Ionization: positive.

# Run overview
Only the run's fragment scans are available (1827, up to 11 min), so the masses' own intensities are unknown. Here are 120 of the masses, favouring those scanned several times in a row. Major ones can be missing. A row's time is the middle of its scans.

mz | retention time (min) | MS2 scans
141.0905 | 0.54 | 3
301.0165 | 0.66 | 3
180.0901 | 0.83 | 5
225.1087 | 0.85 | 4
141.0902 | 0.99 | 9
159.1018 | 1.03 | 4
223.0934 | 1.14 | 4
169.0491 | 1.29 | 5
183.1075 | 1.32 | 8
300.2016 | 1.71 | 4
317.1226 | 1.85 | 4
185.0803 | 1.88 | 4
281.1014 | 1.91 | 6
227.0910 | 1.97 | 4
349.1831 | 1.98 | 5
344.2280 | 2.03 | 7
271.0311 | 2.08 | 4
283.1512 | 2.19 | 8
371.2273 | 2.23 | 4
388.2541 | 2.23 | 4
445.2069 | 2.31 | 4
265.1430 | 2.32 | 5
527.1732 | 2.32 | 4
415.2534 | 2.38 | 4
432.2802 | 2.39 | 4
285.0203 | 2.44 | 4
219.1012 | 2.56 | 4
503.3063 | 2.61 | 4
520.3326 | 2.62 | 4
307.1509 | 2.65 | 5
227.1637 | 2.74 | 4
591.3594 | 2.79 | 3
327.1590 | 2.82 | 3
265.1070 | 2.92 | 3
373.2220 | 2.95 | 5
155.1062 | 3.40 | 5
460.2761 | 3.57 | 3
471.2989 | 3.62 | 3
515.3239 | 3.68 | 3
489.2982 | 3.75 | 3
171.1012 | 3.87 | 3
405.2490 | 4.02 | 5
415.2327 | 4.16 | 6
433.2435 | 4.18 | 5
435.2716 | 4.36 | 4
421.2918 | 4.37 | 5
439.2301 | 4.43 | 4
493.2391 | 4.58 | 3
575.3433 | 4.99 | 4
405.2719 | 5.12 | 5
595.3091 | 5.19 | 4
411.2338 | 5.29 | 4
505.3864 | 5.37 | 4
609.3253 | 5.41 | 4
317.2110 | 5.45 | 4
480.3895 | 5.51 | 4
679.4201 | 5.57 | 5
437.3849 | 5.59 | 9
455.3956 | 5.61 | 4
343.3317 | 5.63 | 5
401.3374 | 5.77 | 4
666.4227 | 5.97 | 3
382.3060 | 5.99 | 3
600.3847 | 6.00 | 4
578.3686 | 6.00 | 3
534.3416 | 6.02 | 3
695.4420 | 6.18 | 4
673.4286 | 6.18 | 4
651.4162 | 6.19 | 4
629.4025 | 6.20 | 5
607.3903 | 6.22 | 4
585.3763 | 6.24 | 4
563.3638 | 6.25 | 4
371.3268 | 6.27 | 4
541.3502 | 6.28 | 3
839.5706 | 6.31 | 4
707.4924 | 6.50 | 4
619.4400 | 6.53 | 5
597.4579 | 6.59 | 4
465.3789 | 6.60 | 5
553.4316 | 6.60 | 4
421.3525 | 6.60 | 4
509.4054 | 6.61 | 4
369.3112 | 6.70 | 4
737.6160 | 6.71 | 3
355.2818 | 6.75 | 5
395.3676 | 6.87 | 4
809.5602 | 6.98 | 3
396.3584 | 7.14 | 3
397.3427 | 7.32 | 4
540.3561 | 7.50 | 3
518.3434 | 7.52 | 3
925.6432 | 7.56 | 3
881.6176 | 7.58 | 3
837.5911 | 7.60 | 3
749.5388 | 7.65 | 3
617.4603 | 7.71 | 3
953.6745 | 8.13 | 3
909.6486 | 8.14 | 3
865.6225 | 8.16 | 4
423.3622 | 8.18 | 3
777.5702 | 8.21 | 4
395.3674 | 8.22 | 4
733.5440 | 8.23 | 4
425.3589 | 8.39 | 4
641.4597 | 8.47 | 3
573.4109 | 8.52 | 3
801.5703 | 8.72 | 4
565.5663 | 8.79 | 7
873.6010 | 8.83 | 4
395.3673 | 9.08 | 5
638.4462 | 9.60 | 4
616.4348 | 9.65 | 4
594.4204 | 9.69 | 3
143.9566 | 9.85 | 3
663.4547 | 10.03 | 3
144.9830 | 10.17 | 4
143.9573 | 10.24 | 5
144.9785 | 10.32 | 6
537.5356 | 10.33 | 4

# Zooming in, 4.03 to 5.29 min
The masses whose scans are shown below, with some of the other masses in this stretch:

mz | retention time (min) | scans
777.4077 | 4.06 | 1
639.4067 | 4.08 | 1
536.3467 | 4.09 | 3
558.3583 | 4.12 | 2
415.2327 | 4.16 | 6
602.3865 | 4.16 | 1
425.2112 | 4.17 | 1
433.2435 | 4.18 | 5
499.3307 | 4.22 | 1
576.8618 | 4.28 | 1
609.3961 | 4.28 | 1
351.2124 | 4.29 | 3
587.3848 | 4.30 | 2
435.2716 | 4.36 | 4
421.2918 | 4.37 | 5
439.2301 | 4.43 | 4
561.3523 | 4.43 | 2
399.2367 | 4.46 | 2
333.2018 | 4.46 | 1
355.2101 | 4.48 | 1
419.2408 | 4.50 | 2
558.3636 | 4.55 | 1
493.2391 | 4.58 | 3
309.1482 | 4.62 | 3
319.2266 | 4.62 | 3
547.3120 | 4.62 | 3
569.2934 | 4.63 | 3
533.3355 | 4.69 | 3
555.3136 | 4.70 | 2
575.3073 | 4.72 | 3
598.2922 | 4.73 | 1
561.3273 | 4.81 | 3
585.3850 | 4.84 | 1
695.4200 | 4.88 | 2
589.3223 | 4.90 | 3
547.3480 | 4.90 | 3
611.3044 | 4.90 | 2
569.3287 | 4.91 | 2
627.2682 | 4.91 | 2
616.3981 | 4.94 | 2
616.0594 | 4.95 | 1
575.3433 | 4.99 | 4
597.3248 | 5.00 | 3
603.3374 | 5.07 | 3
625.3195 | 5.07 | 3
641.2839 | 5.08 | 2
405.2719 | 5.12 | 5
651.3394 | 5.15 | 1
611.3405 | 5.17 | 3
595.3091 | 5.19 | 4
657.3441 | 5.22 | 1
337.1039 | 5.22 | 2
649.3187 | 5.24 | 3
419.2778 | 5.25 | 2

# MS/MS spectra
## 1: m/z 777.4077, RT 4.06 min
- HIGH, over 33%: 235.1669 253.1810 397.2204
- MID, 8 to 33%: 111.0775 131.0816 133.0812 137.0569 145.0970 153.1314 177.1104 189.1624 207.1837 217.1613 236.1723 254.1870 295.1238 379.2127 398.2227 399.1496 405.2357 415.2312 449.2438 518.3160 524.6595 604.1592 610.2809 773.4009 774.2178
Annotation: Fragments with one fitting formula: 145.0970 C6H13N2O2+.

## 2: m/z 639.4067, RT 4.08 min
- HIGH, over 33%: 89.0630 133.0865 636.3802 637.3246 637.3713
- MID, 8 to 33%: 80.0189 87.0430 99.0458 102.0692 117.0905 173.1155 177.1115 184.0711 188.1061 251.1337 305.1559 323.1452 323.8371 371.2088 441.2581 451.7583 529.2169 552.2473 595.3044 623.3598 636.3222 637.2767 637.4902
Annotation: Fragments with one fitting formula: 117.0905 C6H13O2+, 87.0430 C4H7O2+.

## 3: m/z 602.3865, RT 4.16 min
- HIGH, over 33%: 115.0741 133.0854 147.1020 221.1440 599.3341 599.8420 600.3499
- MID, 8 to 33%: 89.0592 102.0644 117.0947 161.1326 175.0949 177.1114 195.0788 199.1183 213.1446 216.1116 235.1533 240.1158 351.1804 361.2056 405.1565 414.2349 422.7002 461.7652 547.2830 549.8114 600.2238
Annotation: Ion formula probably C31H56NO10+. A better scan would help confirm this.

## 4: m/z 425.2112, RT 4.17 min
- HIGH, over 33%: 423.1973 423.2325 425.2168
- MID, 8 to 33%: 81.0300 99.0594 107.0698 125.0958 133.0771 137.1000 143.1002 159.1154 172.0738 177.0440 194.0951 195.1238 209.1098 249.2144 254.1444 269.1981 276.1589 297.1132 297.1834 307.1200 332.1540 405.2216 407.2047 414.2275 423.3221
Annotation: Fragments with one fitting formula: 125.0958 C8H13O+, 107.0698 C4H11O3+.

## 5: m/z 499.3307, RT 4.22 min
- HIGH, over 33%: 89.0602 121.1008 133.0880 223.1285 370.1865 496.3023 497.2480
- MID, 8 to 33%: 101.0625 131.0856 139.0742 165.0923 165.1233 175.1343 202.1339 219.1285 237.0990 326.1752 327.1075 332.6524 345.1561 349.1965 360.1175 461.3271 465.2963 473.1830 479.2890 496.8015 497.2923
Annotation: Fragments with one fitting formula: 131.0856 C10H11+, 121.1008 C9H13+, 89.0602 C4H9O2+. Often a marker: 89.0602 (polyethylene glycol unit); isomers are possible.

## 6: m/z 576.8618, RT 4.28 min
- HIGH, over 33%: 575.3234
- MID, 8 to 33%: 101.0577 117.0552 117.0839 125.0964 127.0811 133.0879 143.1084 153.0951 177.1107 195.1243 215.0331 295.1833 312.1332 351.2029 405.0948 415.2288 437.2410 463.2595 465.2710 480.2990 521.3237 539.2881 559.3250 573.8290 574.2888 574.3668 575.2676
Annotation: Fragments with one fitting formula: 125.0964 C8H13O+.

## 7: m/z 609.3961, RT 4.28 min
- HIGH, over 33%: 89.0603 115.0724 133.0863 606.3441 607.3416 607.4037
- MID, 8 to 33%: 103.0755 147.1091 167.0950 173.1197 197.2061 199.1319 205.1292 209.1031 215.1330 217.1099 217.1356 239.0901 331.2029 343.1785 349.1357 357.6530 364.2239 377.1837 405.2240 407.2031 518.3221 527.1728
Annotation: Ion formula probably C34H57O9+. A better scan would help confirm this.

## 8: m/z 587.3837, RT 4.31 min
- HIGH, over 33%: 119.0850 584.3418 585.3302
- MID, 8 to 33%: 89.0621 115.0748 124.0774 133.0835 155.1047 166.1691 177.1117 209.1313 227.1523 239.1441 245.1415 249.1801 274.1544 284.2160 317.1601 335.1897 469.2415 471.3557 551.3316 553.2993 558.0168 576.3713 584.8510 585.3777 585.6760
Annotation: Fragments with one fitting formula: 119.0850 C9H11+, 115.0748 C6H11O2+.

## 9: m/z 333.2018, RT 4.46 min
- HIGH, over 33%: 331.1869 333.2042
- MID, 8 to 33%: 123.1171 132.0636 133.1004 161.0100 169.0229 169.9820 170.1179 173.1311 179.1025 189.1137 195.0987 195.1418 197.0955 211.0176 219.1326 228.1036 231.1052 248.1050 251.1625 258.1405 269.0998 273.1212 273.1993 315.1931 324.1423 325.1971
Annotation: Candidate ion formulas, none certain: C15H29N2O6+ 0.71. If right, neutral C15H28N2O6, [M+H]+. Under C15H29N2O6+: fragments: 219.1326 C9H19N2O4+, 179.1025 C6H15N2O4+, 173.1311 C13H17+, 170.1179 C9H16NO2+, 169.0229 C6H5N2O4+, 133.1004 C10H13+, 123.1171 C9H15+.

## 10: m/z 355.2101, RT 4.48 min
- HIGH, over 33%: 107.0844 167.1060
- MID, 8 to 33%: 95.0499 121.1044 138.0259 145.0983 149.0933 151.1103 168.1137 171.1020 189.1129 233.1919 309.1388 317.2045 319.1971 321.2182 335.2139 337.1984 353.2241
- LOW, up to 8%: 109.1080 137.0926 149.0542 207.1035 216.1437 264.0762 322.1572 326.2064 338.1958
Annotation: Ion formula probably C19H31O6+. A better scan would help confirm this.
Annotated peaks:
- 107.0844 = C8H11+
- 151.1103 = C10H15O+
- 167.1060 = C10H15O2+ (C9H16O4 lost)
- 171.1020 = C9H15O3+ (C10H16O3 lost)
- 337.1984 = C19H29O5+ (H2O lost)

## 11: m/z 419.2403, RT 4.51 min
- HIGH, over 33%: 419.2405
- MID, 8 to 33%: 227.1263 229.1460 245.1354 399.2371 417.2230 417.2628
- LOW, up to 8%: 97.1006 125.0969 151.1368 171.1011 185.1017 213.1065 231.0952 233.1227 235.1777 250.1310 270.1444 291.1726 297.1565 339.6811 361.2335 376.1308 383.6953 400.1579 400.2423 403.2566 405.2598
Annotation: Fragments with one fitting formula: 171.1011 C9H15O3+, 97.1006 C7H13+.

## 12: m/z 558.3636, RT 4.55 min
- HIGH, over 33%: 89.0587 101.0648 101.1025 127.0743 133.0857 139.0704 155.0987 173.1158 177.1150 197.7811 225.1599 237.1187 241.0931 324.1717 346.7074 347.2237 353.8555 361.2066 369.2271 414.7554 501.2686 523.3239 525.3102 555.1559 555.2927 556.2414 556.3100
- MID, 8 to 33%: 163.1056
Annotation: Ion formula probably C29H52NO9+. Some main peaks are unassigned, so the spectrum may be mixed.

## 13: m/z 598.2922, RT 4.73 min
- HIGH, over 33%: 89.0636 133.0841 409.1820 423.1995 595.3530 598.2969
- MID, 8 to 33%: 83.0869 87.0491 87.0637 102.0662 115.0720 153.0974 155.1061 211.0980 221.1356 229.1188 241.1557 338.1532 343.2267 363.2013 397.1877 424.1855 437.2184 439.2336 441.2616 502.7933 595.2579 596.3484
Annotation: Fragments with one fitting formula: 155.1061 C9H15O2+.

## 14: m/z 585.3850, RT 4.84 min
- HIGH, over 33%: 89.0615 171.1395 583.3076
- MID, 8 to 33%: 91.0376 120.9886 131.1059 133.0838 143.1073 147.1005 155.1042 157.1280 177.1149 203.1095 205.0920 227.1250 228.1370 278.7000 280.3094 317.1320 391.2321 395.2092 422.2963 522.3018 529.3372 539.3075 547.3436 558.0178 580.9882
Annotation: Ion formula probably C28H57O12+. Some main peaks are unassigned, so the spectrum may be mixed.

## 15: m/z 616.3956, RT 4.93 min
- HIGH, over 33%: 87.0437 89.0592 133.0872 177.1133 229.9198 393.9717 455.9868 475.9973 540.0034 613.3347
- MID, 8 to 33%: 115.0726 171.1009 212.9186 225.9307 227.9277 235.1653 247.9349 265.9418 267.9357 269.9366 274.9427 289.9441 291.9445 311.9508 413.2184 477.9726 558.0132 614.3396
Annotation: Fragments with one fitting formula: 171.1009 C9H15O3+, 89.0592 C4H9O2+, 87.0437 C4H7O2+. Often a marker: 89.0592 (polyethylene glycol unit); isomers are possible.

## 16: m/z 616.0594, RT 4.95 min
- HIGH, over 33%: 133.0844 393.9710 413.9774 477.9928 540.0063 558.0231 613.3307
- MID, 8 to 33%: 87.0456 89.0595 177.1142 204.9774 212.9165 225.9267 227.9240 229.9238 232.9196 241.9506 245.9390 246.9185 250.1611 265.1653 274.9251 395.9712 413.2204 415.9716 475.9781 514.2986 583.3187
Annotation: Fragments with one fitting formula: 89.0595 C4H9O2+. Often a marker: 89.0595 (polyethylene glycol unit); isomers are possible.

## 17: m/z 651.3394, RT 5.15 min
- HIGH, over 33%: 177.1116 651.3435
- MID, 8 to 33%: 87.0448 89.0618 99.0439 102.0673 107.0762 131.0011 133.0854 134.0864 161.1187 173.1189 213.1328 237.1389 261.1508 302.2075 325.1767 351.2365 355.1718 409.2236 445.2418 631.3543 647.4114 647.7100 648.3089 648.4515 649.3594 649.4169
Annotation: Fragments with one fitting formula: 133.0854 C6H13O3+, 99.0439 C5H7O2+. Often a marker: 133.0854 (polyethylene glycol unit); isomers are possible.

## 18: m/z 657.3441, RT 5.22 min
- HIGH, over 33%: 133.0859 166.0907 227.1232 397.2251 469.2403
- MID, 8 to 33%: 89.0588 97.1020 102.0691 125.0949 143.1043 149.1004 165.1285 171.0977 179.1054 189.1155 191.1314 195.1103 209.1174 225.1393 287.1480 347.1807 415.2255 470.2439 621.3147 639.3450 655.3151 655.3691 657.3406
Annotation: Fragments with one fitting formula: 133.0859 C6H13O3+, 89.0588 C4H9O2+. Often a marker: 133.0859 (polyethylene glycol unit), 89.0588 (polyethylene glycol unit); isomers are possible.

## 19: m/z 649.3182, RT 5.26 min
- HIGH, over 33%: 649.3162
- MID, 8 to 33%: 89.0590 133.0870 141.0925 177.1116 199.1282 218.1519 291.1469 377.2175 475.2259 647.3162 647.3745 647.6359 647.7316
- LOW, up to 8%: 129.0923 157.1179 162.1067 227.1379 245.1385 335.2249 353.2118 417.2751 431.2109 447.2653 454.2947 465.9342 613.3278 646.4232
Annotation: Fragments with one fitting formula: 89.0590 C4H9O2+. Often a marker: 89.0590 (polyethylene glycol unit); isomers are possible.

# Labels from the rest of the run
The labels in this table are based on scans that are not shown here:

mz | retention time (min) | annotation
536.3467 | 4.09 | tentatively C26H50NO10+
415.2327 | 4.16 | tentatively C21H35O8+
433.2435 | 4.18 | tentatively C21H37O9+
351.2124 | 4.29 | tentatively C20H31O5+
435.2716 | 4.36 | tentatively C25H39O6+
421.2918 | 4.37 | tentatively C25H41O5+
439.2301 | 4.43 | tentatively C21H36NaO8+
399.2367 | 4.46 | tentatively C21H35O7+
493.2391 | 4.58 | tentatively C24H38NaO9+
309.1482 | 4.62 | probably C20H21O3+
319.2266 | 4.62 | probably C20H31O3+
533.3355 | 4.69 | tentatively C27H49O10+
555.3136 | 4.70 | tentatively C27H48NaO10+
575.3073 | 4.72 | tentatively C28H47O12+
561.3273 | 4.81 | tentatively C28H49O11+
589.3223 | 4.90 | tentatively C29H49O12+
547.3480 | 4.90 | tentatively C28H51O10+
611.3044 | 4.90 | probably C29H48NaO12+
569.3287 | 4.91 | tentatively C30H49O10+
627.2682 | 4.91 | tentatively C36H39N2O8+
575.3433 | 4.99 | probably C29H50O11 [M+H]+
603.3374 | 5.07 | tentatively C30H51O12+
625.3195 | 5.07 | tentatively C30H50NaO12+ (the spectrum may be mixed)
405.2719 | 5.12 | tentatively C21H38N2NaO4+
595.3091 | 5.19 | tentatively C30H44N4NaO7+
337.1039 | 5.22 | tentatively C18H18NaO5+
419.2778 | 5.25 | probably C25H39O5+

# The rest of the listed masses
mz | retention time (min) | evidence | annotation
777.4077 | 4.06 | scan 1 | unknown
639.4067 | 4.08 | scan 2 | unknown
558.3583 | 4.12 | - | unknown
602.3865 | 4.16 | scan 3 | tentatively C31H56NO10+
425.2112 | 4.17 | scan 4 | unknown
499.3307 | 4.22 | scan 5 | unknown
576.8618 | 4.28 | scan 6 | unknown
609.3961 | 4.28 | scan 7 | tentatively C34H57O9+
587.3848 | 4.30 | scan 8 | unknown
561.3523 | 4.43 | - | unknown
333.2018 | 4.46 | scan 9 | unknown
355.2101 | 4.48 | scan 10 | tentatively C19H31O6+
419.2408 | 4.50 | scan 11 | unknown
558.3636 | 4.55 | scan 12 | tentatively C29H52NO9+ (the spectrum may be mixed)
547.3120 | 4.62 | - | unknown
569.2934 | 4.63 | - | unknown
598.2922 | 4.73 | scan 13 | unknown
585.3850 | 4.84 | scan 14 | tentatively C28H57O12+ (the spectrum may be mixed)
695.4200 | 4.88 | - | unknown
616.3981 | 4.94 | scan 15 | unknown
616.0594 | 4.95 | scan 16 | unknown
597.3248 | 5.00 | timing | probably [M+Na]+ of the molecule that gives 575.3433 (C29H50O11)
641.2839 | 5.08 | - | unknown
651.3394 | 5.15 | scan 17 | unknown
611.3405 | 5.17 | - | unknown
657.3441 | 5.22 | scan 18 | unknown
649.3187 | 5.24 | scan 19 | unknown

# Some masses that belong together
- At 4.99 min, 2 masses probably come from one molecule, C29H50O11: 575.3433 [M+H]+ and 597.3248 [M+Na]+.